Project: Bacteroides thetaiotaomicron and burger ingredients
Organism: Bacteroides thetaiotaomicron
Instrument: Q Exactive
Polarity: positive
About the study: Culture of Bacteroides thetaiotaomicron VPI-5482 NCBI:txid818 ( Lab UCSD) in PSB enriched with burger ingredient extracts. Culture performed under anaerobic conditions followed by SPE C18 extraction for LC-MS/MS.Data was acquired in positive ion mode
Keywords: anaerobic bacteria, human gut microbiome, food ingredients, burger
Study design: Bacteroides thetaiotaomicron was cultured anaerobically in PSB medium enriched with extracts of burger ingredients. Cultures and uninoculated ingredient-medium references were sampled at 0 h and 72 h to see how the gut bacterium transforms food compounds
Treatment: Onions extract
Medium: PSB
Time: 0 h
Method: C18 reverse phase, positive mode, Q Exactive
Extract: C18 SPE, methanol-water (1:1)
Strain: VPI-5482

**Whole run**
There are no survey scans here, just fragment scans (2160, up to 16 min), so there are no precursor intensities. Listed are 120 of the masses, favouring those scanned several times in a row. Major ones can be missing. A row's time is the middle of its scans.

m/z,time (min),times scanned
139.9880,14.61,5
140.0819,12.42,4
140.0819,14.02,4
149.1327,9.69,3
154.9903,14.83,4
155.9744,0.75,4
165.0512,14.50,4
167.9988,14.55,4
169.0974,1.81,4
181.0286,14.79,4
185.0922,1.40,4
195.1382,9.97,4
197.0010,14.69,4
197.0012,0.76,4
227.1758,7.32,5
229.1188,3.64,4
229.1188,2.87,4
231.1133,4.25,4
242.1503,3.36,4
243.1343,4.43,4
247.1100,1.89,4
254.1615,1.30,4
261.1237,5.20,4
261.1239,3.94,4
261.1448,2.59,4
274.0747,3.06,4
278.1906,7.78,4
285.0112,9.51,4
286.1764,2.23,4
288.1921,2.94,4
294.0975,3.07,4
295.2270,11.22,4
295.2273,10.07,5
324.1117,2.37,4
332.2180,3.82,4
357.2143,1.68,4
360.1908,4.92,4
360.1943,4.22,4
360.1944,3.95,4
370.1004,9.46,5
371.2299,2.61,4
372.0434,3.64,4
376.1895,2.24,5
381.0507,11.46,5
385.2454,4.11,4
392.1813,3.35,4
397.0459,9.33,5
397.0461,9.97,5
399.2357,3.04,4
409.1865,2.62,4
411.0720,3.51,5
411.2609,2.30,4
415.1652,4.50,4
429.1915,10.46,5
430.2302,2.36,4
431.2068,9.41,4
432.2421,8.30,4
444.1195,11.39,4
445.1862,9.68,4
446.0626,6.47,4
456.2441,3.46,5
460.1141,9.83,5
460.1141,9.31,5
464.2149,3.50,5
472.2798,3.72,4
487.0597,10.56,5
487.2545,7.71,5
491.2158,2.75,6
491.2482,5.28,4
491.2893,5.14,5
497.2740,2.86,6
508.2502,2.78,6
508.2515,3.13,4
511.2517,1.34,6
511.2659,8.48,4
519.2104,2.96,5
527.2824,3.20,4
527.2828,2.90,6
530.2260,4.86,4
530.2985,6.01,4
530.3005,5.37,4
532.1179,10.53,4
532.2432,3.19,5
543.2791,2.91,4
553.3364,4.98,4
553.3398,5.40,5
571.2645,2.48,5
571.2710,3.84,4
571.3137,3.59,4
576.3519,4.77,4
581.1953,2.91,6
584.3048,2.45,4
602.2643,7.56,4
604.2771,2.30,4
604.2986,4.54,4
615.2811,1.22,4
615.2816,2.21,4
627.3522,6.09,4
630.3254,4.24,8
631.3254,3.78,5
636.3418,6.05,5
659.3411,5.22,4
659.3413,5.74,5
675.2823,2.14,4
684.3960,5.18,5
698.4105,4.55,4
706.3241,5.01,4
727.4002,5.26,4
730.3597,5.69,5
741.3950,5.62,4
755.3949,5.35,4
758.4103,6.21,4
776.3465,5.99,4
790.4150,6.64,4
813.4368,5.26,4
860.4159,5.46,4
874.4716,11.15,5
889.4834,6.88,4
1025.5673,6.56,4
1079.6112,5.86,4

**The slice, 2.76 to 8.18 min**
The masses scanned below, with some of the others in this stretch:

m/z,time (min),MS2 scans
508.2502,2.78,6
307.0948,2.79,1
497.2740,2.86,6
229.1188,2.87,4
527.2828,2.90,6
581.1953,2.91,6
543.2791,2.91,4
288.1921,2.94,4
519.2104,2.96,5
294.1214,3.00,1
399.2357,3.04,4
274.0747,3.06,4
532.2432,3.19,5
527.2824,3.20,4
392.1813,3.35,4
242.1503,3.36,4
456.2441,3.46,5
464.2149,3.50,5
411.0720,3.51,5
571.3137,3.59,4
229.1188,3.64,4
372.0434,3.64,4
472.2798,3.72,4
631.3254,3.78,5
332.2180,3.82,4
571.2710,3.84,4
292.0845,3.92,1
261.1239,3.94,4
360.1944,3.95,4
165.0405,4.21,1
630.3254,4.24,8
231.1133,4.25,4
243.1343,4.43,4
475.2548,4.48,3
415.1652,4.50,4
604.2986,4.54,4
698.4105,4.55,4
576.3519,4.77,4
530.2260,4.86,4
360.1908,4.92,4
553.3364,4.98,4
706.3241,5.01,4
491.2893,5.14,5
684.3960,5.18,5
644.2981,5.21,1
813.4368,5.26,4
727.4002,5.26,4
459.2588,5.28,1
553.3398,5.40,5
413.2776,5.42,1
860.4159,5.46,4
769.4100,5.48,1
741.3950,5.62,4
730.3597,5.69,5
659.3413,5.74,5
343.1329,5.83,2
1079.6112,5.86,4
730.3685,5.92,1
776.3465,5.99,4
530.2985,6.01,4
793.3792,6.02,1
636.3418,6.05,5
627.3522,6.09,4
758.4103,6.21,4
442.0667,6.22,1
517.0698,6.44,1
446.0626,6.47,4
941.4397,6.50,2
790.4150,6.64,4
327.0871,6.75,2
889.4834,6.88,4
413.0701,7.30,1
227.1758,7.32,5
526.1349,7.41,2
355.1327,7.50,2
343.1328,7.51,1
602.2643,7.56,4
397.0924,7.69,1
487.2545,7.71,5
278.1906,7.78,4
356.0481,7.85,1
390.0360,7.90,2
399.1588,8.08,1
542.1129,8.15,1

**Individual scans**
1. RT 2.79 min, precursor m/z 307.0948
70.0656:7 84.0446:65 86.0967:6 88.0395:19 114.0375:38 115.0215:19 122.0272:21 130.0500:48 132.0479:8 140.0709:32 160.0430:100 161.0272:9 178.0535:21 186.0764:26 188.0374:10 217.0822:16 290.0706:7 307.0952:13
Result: Low-mass fragments fit 140.0709 C7H10NO2+, 130.0500 C5H8NO3+, 88.0395 C3H6NO2+, 86.0967 C5H12N+, 84.0446 C4H6NO+, 70.0656 C4H8N+. Often a marker: 84.0446 (glutamate or glutamine fragment); isomers are possible. No formula scored well. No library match.

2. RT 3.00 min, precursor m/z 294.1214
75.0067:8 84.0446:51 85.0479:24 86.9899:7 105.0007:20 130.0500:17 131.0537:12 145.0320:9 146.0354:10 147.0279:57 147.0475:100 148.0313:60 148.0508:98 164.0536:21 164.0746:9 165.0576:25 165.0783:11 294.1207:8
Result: Precursor loses C5H7NO3 to 165.0783. Low-mass fragments fit 130.0500 C5H8NO3+, 84.0446 C4H6NO+. Often a marker: 84.0446 (glutamate or glutamine fragment); isomers are possible. No formula scored well. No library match.

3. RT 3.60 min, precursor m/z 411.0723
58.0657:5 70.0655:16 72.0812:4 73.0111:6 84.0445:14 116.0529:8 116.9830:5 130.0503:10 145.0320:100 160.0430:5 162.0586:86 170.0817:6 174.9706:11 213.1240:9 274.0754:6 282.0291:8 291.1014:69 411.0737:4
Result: Low-mass fragments fit 170.0817 C8H12NO3+, 130.0503 C5H8NO3+, 84.0445 C4H6NO+, 70.0655 C4H8N+, 58.0657 C3H8N+. Often a marker: 70.0655 (proline immonium); isomers are possible. No formula scored well. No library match.

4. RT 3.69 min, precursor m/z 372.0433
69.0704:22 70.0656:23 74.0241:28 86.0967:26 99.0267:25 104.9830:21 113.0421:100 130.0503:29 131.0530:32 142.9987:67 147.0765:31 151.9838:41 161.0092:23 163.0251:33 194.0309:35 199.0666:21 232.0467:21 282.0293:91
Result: Low-mass fragments fit 147.0765 C5H11N2O3+, 130.0503 C5H8NO3+, 86.0967 C5H12N+, 74.0241 C2H4NO2+, 70.0656 C4H8N+, 69.0704 C5H9+. Often a marker: 86.0967 (leucine or isoleucine immonium), 70.0656 (proline immonium); isomers are possible. Tentative formulas, best first: C12H14N5O5S2+, score 0.38. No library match.

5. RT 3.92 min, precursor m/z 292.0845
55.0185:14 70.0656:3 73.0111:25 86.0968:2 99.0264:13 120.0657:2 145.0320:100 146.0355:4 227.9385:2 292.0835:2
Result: Tentative formulas, best first: C11H18NO6S+, score 0.76. The first would be C11H17NO6S as [M+H]+. Assuming C11H18NO6S+: fragments: 145.0320 C6H9O2S+, 99.0264 C5H7S+, 73.0111 C3H5S+, 55.0185 C3H3O+. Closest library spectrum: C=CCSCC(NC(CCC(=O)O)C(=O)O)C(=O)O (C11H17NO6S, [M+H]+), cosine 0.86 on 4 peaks; too weak to name it.

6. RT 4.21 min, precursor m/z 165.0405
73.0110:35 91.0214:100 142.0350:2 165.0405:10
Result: Ion formula probably C6H13OS2+.
Peak assignments: 73.0110 = C3H5S+; 91.0214 = C3H7OS+; 165.0405 = precursor
Chance of each structure for C6H12OS2 [M+H]+: 0.07 2-ethyl-1,3-dithiane 1-oxide, CCC1SCCCS1=O; 0.04 3,5-dimethyl-1,4-dithiane 1-oxide, CC1CS(=O)CC(C)S1; 0.03 CCC1SCC(C)S1=O (in silico); 0.86 not listed

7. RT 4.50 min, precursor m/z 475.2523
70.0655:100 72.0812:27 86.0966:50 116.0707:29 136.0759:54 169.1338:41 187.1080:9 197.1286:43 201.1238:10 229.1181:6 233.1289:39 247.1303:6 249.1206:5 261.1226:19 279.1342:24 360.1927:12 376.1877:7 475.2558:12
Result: Low-mass fragments fit 169.1338 C9H17N2O+, 136.0759 C8H10NO+, 116.0707 C5H10NO2+, 86.0966 C5H12N+, 72.0812 C4H10N+, 70.0655 C4H8N+. Often a marker: 136.0759 (tyrosine immonium), 86.0966 (leucine or isoleucine immonium), 70.0655 (proline immonium); isomers are possible. Tentative formulas, best first: C19H35N6O8+, score 0.08. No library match.

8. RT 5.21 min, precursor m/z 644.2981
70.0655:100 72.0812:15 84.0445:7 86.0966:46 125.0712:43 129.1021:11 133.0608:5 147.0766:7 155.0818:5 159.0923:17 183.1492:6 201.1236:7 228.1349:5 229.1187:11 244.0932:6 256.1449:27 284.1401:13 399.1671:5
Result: Low-mass fragments fit 159.0923 C10H11N2+, 147.0766 C5H11N2O3+, 125.0712 C6H9N2O+, 86.0966 C5H12N+, 84.0445 C4H6NO+, 72.0812 C4H10N+, 70.0655 C4H8N+. Often a marker: 159.0923 (tryptophan immonium), 86.0966 (leucine or isoleucine immonium), 70.0655 (proline immonium); isomers are possible. Tentative formulas, best first: C36H42N3O8+, score 0.10. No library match.

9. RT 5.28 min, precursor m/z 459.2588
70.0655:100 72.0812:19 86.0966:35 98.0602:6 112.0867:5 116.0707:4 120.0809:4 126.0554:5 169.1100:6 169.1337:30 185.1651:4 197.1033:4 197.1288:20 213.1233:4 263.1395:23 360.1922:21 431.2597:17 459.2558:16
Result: Ion C24H35N4O5+, likely [M+H]+ of C24H34N4O5; structure open. A better scan would help confirm this.
Peak assignments: 70.0655 = C4H8N+; 72.0812 = C4H10N+; 86.0966 = C5H12N+; 98.0602 = C5H8NO+; 112.0867 = C5H10N3+; 126.0554 = C6H8NO2+; 169.1337 = C9H17N2O+; 185.1651 = C10H21N2O+; 197.1288 = C10H17N2O2+; 263.1395 = C14H19N2O3+; 360.1922 = C19H26N3O4+; 459.2558 = precursor
Chance of each structure for C24H34N4O5 [M+H]+: 0.16 CC(C)C(N)C(=O)N1CCCC1C(=O)N1CCCC1C(=O)NC(Cc1ccccc1)C(=O)O (in silico); 0.84 not listed

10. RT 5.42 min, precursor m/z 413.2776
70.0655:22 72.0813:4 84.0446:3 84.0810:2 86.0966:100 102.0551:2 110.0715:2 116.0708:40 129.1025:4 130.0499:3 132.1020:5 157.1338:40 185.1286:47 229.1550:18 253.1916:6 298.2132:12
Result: [M+H]+ of C20H36N4O5; a weak lead is CCC(C)C(N)C(=O)NC(CC(C)C)C(=O)NC(C)C(=O)N1CCCC1C(=O)O or something close to it.
Peak assignments: 70.0655 = C4H8N+; 86.0966 = C5H12N+; 116.0708 = C5H10NO2+; 129.1025 = C6H13N2O+; 132.1020 = C6H14NO2+; 157.1338 = C8H17N2O+; 185.1286 = C9H17N2O2+; 229.1550 = C11H21N2O3+; 253.1916 = C14H25N2O2+; 298.2132 = C15H28N3O3+

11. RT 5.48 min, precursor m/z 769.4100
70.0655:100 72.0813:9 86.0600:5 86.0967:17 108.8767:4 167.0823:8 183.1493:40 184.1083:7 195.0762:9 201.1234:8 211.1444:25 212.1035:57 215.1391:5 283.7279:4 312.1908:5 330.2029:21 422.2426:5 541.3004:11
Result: Ion C34H57N8O12+, likely [M+H]+ of C34H56N8O12; structure open.
Peak assignments: 70.0655 = C4H8N+; 72.0813 = C4H10N+; 86.0600 = C4H8NO+; 86.0967 = C5H12N+; 167.0823 = C8H11N2O2+; 183.1493 = C10H19N2O+; 184.1083 = C8H14N3O2+; 195.0762 = C9H11N2O3+; 201.1234 = C9H17N2O3+; 211.1444 = C11H19N2O2+; 212.1035 = C9H14N3O3+; 215.1391 = C10H19N2O3+

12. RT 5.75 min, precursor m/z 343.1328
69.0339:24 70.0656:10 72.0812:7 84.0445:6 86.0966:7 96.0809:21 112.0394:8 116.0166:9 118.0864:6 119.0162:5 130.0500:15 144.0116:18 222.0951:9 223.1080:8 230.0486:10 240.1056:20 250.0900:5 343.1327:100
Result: Ion formula probably C15H23N2O5S+.
Peak assignments: 69.0339 = C4H5O+; 70.0656 = C4H8N+; 72.0812 = C4H10N+; 84.0445 = C4H6NO+; 86.0966 = C5H12N+; 96.0809 = C6H10N+; 112.0394 = C5H6NO2+; 116.0166 = C4H6NOS+; 118.0864 = C5H12NO2+; 119.0162 = C4H7O2S+; 130.0500 = C5H8NO3+; 144.0116 = C5H6NO2S+; 222.0951 = C12H16NOS+; 223.1080 = C11H15N2O3+; 230.0486 = C9H12NO4S+; 240.1056 = C12H18NO2S+; 250.0900 = C13H16NO2S+; 343.1327 = precursor

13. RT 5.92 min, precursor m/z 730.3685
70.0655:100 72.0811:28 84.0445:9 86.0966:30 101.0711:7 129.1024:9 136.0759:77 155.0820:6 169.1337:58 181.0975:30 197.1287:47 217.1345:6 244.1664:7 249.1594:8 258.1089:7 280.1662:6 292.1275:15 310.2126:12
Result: Low-mass fragments fit 169.1337 C9H17N2O+, 155.0820 C7H11N2O2+, 136.0759 C8H10NO+, 129.1024 C6H13N2O+, 101.0711 C4H9N2O+, 86.0966 C5H12N+, 84.0445 C4H6NO+, 72.0811 C4H10N+, 70.0655 C4H8N+. Often a marker: 136.0759 (tyrosine immonium), 86.0966 (leucine or isoleucine immonium), 70.0655 (proline immonium); isomers are possible. No formula scored well. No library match.

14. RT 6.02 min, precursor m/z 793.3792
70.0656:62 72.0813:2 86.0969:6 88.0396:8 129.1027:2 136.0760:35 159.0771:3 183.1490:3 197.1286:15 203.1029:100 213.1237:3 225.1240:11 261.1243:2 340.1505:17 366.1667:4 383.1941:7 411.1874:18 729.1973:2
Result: Low-mass fragments fit 136.0760 C8H10NO+, 88.0396 C3H6NO2+, 86.0969 C5H12N+, 70.0656 C4H8N+. Often a marker: 136.0760 (tyrosine immonium), 70.0656 (proline immonium); isomers are possible. No formula scored well. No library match.

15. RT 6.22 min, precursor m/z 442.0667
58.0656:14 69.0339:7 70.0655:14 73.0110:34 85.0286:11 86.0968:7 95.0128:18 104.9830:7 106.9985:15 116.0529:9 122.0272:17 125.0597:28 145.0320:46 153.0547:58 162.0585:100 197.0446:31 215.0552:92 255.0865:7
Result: Low-mass fragments fit 153.0547 C8H9O3+, 125.0597 C7H9O2+, 95.0128 C5H3O2+, 86.0968 C5H12N+, 85.0286 C4H5O2+, 70.0655 C4H8N+, 69.0339 C4H5O+, 58.0656 C3H8N+. No formula scored well. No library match.

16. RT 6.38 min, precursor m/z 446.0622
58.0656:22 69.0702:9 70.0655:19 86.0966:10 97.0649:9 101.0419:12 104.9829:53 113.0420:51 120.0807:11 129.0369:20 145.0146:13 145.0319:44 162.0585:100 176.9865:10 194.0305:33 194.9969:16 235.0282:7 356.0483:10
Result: Low-mass fragments fit 120.0807 C8H10N+, 97.0649 C6H9O+, 86.0966 C5H12N+, 70.0655 C4H8N+, 69.0702 C5H9+, 58.0656 C3H8N+. Often a marker: 70.0655 (proline immonium); isomers are possible. No formula scored well. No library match.

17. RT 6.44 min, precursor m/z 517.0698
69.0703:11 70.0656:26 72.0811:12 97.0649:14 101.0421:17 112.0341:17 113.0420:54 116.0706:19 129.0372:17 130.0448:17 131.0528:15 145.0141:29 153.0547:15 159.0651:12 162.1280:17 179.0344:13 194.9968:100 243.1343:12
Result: Low-mass fragments fit 162.1280 C11H16N+, 153.0547 C8H9O3+, 116.0706 C5H10NO2+, 97.0649 C6H9O+, 72.0811 C4H10N+, 70.0656 C4H8N+, 69.0703 C5H9+. Often a marker: 70.0656 (proline immonium); isomers are possible. Tentative formulas, best first: C18H21N4O10S2+, score 0.08. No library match.

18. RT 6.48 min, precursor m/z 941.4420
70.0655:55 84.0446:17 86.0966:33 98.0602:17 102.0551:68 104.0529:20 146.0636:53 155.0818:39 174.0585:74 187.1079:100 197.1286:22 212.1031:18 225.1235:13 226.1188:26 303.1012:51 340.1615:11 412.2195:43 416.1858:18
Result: Ion formula probably C40H65N10O14S+.
Peak assignments: 70.0655 = C4H8N+; 84.0446 = C4H6NO+; 86.0966 = C5H12N+; 98.0602 = C5H8NO+; 102.0551 = C4H8NO2+; 104.0529 = C4H10NS+; 146.0636 = C6H12NOS+; 155.0818 = C7H11N2O2+; 174.0585 = C7H12NO2S+; 187.1079 = C8H15N2O3+

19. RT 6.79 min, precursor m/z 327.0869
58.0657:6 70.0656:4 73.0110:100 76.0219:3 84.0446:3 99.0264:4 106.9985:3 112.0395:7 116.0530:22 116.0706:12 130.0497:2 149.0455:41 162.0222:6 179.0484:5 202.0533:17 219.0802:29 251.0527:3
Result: Ion C11H23N2O3S3+, likely [M+H]+ of C11H22N2O3S3; structure open.
Peak assignments: 58.0657 = C3H8N+; 73.0110 = C3H5S+; 112.0395 = C5H6NO2+; 116.0530 = C5H10NS+; 116.0706 = C5H10NO2+; 149.0455 = C6H13S2+; 162.0222 = C5H8NO3S+; 179.0484 = C5H11N2O3S+; 202.0533 = C8H12NO3S+; 219.0802 = C8H15N2O3S+
Chance of each structure for C11H22N2O3S3 [M+H]+: 0.16 CCCSSC(CC)SCC(N)C(=O)NCC(=O)O (in silico); 0.84 not listed

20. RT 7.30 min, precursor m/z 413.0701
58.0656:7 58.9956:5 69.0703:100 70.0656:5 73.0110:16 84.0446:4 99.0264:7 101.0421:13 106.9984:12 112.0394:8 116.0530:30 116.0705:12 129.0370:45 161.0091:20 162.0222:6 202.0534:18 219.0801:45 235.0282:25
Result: Low-mass fragments fit 116.0705 C5H10NO2+, 112.0394 C5H6NO2+, 70.0656 C4H8N+, 69.0703 C5H9+, 58.0656 C3H8N+. Tentative formulas, best first: C13H21N2O9S2+, score 0.11. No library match.

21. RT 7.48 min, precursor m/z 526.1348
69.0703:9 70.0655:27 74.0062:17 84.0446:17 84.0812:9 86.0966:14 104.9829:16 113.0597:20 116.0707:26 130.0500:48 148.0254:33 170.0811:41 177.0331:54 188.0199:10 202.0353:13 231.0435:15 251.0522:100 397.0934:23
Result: Precursor loses C5H7NO3 to 397.0934. Low-mass fragments fit 130.0500 C5H8NO3+, 116.0707 C5H10NO2+, 113.0597 C6H9O2+, 86.0966 C5H12N+, 84.0812 C5H10N+, 84.0446 C4H6NO+, 70.0655 C4H8N+, 69.0703 C5H9+. Often a marker: 84.0446 (glutamate or glutamine fragment), 70.0655 (proline immonium); isomers are possible. No formula scored well. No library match.

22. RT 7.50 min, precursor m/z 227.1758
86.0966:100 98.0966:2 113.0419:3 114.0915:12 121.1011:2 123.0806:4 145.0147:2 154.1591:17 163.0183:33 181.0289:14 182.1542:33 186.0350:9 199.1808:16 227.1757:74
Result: [M+H]+ of C12H22N2O2; a weak lead is Cyclo(L-leucyl-leucyl), CC(C)CC1NC(=O)C(CC(C)C)NC1=O or something close to it. Class: Carboxylic acids and derivatives.
Peak assignments: 86.0966 = C5H12N+; 114.0915 = C6H12NO+; 154.1591 = C10H20N+; 182.1542 = C11H20NO+; 199.1808 = C11H23N2O+; 227.1757 = precursor

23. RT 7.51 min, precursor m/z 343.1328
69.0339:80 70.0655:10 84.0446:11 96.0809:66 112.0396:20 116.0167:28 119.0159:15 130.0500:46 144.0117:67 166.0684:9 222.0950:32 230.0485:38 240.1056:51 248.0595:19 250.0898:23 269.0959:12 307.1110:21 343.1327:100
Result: Ion formula probably C15H23N2O5S+.
Peak assignments: 69.0339 = C4H5O+; 70.0655 = C4H8N+; 84.0446 = C4H6NO+; 96.0809 = C6H10N+; 112.0396 = C5H6NO2+; 116.0167 = C4H6NOS+; 119.0159 = C4H7O2S+; 130.0500 = C5H8NO3+; 144.0117 = C5H6NO2S+; 166.0684 = C9H12NS+; 222.0950 = C12H16NOS+; 230.0485 = C9H12NO4S+; 240.1056 = C12H18NO2S+; 248.0595 = C9H14NO5S+; 250.0898 = C13H16NO2S+; 269.0959 = C12H17N2O3S+; 307.1110 = C15H19N2O3S+; 343.1327 = precursor

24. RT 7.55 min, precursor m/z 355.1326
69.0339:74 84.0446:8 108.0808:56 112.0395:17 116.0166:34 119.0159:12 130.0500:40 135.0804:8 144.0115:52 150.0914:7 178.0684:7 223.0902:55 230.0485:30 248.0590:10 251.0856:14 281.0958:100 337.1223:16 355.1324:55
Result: Ion C16H23N2O5S+, likely [M+H]+ of C16H22N2O5S; structure open.
Peak assignments: 69.0339 = C4H5O+; 84.0446 = C4H6NO+; 108.0808 = C7H10N+; 112.0395 = C5H6NO2+; 116.0166 = C4H6NOS+; 119.0159 = C4H7O2S+; 130.0500 = C5H8NO3+; 135.0804 = C9H11O+; 144.0115 = C5H6NO2S+; 150.0914 = C9H12NO+; 178.0684 = C10H12NS+; 223.0902 = C11H15N2OS+; 230.0485 = C9H12NO4S+; 248.0590 = C9H14NO5S+; 251.0856 = C12H15N2O2S+; 281.0958 = C13H17N2O3S+; 337.1223 = C16H21N2O4S+; 355.1324 = precursor

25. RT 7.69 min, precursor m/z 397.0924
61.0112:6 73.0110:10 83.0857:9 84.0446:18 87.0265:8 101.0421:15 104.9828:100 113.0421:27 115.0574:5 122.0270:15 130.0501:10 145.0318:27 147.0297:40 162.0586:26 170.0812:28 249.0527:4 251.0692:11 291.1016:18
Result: Low-mass fragments fit 170.0812 C8H12NO3+, 130.0501 C5H8NO3+, 84.0446 C4H6NO+, 83.0857 C6H11+. Often a marker: 84.0446 (glutamate or glutamine fragment); isomers are possible. No formula scored well. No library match.

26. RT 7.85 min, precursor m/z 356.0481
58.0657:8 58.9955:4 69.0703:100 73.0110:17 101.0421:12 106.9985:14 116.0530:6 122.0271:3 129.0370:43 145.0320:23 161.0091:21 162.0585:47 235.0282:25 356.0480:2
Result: Low-mass fragments fit 69.0703 C5H9+, 58.0657 C3H8N+. No formula scored well. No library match.

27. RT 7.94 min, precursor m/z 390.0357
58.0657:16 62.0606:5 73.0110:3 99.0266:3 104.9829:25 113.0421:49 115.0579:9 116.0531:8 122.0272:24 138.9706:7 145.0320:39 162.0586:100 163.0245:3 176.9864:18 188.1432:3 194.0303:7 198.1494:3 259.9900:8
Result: Low-mass fragments fit 62.0606 C2H8NO+, 58.0657 C3H8N+. No formula scored well. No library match.

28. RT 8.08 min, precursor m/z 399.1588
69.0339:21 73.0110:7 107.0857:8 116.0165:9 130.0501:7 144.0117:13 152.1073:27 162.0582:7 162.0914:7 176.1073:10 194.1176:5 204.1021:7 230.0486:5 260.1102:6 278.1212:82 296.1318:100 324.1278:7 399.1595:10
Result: Ion C18H27N2O6S+, likely [M+H]+ of C18H26N2O6S; structure open. Class: Carboxylic acids and derivatives.
Peak assignments: 69.0339 = C4H5O+; 73.0110 = C3H5S+; 107.0857 = C8H11+; 116.0165 = C4H6NOS+; 130.0501 = C5H8NO3+; 144.0117 = C5H6NO2S+; 152.1073 = C9H14NO+; 162.0582 = C6H12NO2S+; 162.0914 = C10H12NO+; 176.1073 = C11H14NO+; 194.1176 = C11H16NO2+; 204.1021 = C12H14NO2+; 230.0486 = C9H12NO4S+; 260.1102 = C15H18NOS+; 278.1212 = C15H20NO2S+; 296.1318 = C15H22NO3S+; 324.1278 = C16H22NO4S+; 399.1595 = precursor

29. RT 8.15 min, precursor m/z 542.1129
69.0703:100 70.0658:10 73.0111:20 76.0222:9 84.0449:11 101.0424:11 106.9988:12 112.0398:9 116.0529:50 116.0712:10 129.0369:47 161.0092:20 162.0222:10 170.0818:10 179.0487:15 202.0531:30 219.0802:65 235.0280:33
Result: Low-mass fragments fit 170.0818 C8H12NO3+, 116.0712 C5H10NO2+, 112.0398 C5H6NO2+, 84.0449 C4H6NO+, 70.0658 C4H8N+, 69.0703 C5H9+. Tentative formulas, best first: C26H24NO10S+, score 0.16. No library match.

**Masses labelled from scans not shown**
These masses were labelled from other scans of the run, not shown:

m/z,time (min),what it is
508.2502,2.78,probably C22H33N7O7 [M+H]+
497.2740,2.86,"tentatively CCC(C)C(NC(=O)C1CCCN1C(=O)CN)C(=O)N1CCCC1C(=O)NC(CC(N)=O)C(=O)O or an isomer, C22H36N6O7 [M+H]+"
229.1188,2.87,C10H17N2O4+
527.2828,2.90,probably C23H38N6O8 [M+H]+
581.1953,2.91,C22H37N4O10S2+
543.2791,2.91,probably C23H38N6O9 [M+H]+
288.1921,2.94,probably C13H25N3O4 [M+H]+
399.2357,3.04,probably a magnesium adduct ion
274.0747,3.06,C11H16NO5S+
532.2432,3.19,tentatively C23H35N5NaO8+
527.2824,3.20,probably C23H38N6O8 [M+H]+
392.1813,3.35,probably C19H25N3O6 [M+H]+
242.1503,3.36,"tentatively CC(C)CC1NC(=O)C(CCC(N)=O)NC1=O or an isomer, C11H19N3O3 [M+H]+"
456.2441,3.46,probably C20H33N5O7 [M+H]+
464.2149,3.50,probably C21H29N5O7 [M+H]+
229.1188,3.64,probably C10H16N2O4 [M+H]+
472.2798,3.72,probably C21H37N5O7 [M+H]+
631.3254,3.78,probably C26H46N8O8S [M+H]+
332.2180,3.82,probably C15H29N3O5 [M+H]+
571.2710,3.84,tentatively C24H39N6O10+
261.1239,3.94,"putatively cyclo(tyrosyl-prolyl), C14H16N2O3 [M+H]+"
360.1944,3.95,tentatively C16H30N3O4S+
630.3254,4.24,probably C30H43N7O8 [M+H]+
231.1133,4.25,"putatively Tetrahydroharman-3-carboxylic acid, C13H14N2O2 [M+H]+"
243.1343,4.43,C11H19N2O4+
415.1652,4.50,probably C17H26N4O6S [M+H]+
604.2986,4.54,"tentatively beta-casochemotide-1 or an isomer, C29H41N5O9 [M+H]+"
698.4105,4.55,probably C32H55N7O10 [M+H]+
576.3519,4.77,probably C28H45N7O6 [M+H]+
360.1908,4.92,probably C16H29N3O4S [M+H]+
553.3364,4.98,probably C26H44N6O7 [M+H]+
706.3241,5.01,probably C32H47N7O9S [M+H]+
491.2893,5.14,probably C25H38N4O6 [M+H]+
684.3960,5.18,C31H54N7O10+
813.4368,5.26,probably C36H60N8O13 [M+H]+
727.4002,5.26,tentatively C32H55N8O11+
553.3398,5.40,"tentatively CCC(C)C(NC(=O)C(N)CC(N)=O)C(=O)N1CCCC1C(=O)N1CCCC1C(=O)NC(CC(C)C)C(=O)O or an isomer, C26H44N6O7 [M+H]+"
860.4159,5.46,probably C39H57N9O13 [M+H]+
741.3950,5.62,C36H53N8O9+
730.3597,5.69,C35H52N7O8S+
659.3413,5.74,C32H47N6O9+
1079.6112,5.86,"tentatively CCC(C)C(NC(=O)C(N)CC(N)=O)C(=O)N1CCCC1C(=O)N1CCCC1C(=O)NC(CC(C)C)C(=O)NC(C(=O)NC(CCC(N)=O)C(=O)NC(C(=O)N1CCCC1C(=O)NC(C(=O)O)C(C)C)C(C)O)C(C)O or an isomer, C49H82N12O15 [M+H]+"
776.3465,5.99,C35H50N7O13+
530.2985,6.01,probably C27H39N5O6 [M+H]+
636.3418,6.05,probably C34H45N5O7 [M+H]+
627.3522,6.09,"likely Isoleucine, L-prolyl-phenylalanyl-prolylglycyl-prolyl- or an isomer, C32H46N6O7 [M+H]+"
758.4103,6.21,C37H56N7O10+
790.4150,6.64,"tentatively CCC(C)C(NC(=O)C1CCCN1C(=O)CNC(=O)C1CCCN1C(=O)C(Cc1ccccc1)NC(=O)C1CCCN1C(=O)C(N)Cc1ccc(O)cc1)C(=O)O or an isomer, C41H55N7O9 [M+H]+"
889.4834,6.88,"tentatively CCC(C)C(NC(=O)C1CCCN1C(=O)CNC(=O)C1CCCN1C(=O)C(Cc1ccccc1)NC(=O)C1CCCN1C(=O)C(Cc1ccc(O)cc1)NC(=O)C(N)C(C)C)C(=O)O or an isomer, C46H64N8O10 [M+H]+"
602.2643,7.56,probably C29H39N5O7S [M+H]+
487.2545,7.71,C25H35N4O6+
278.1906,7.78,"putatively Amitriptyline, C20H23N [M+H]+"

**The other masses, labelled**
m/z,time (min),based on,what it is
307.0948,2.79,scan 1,unlabelled
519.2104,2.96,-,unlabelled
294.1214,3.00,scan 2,unlabelled
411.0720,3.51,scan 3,unlabelled
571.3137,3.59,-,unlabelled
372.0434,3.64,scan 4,unlabelled
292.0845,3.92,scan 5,unlabelled
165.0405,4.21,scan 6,tentatively C6H13OS2+
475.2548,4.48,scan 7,unlabelled
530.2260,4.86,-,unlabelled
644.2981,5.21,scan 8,unlabelled
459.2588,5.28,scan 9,probably C24H34N4O5 [M+H]+
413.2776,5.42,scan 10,"tentatively CCC(C)C(N)C(=O)NC(CC(C)C)C(=O)NC(C)C(=O)N1CCCC1C(=O)O or an isomer, C20H36N4O5 [M+H]+"
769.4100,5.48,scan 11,probably C34H56N8O12 [M+H]+
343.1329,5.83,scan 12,tentatively C15H23N2O5S+
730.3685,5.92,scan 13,unlabelled
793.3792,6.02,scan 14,unlabelled
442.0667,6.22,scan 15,unlabelled
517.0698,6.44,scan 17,unlabelled
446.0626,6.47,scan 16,unlabelled
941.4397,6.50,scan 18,tentatively C40H65N10O14S+
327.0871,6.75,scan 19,probably C11H22N2O3S3 [M+H]+
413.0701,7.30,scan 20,unlabelled
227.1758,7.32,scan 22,"tentatively Cyclo(L-leucyl-leucyl) or an isomer, C12H22N2O2 [M+H]+"
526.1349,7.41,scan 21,unlabelled
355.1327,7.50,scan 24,probably C16H22N2O5S [M+H]+
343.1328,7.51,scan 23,tentatively C15H23N2O5S+
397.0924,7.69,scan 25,unlabelled
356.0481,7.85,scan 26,unlabelled
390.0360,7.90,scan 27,unlabelled
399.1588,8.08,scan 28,probably C18H26N2O6S [M+H]+
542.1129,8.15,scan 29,unlabelled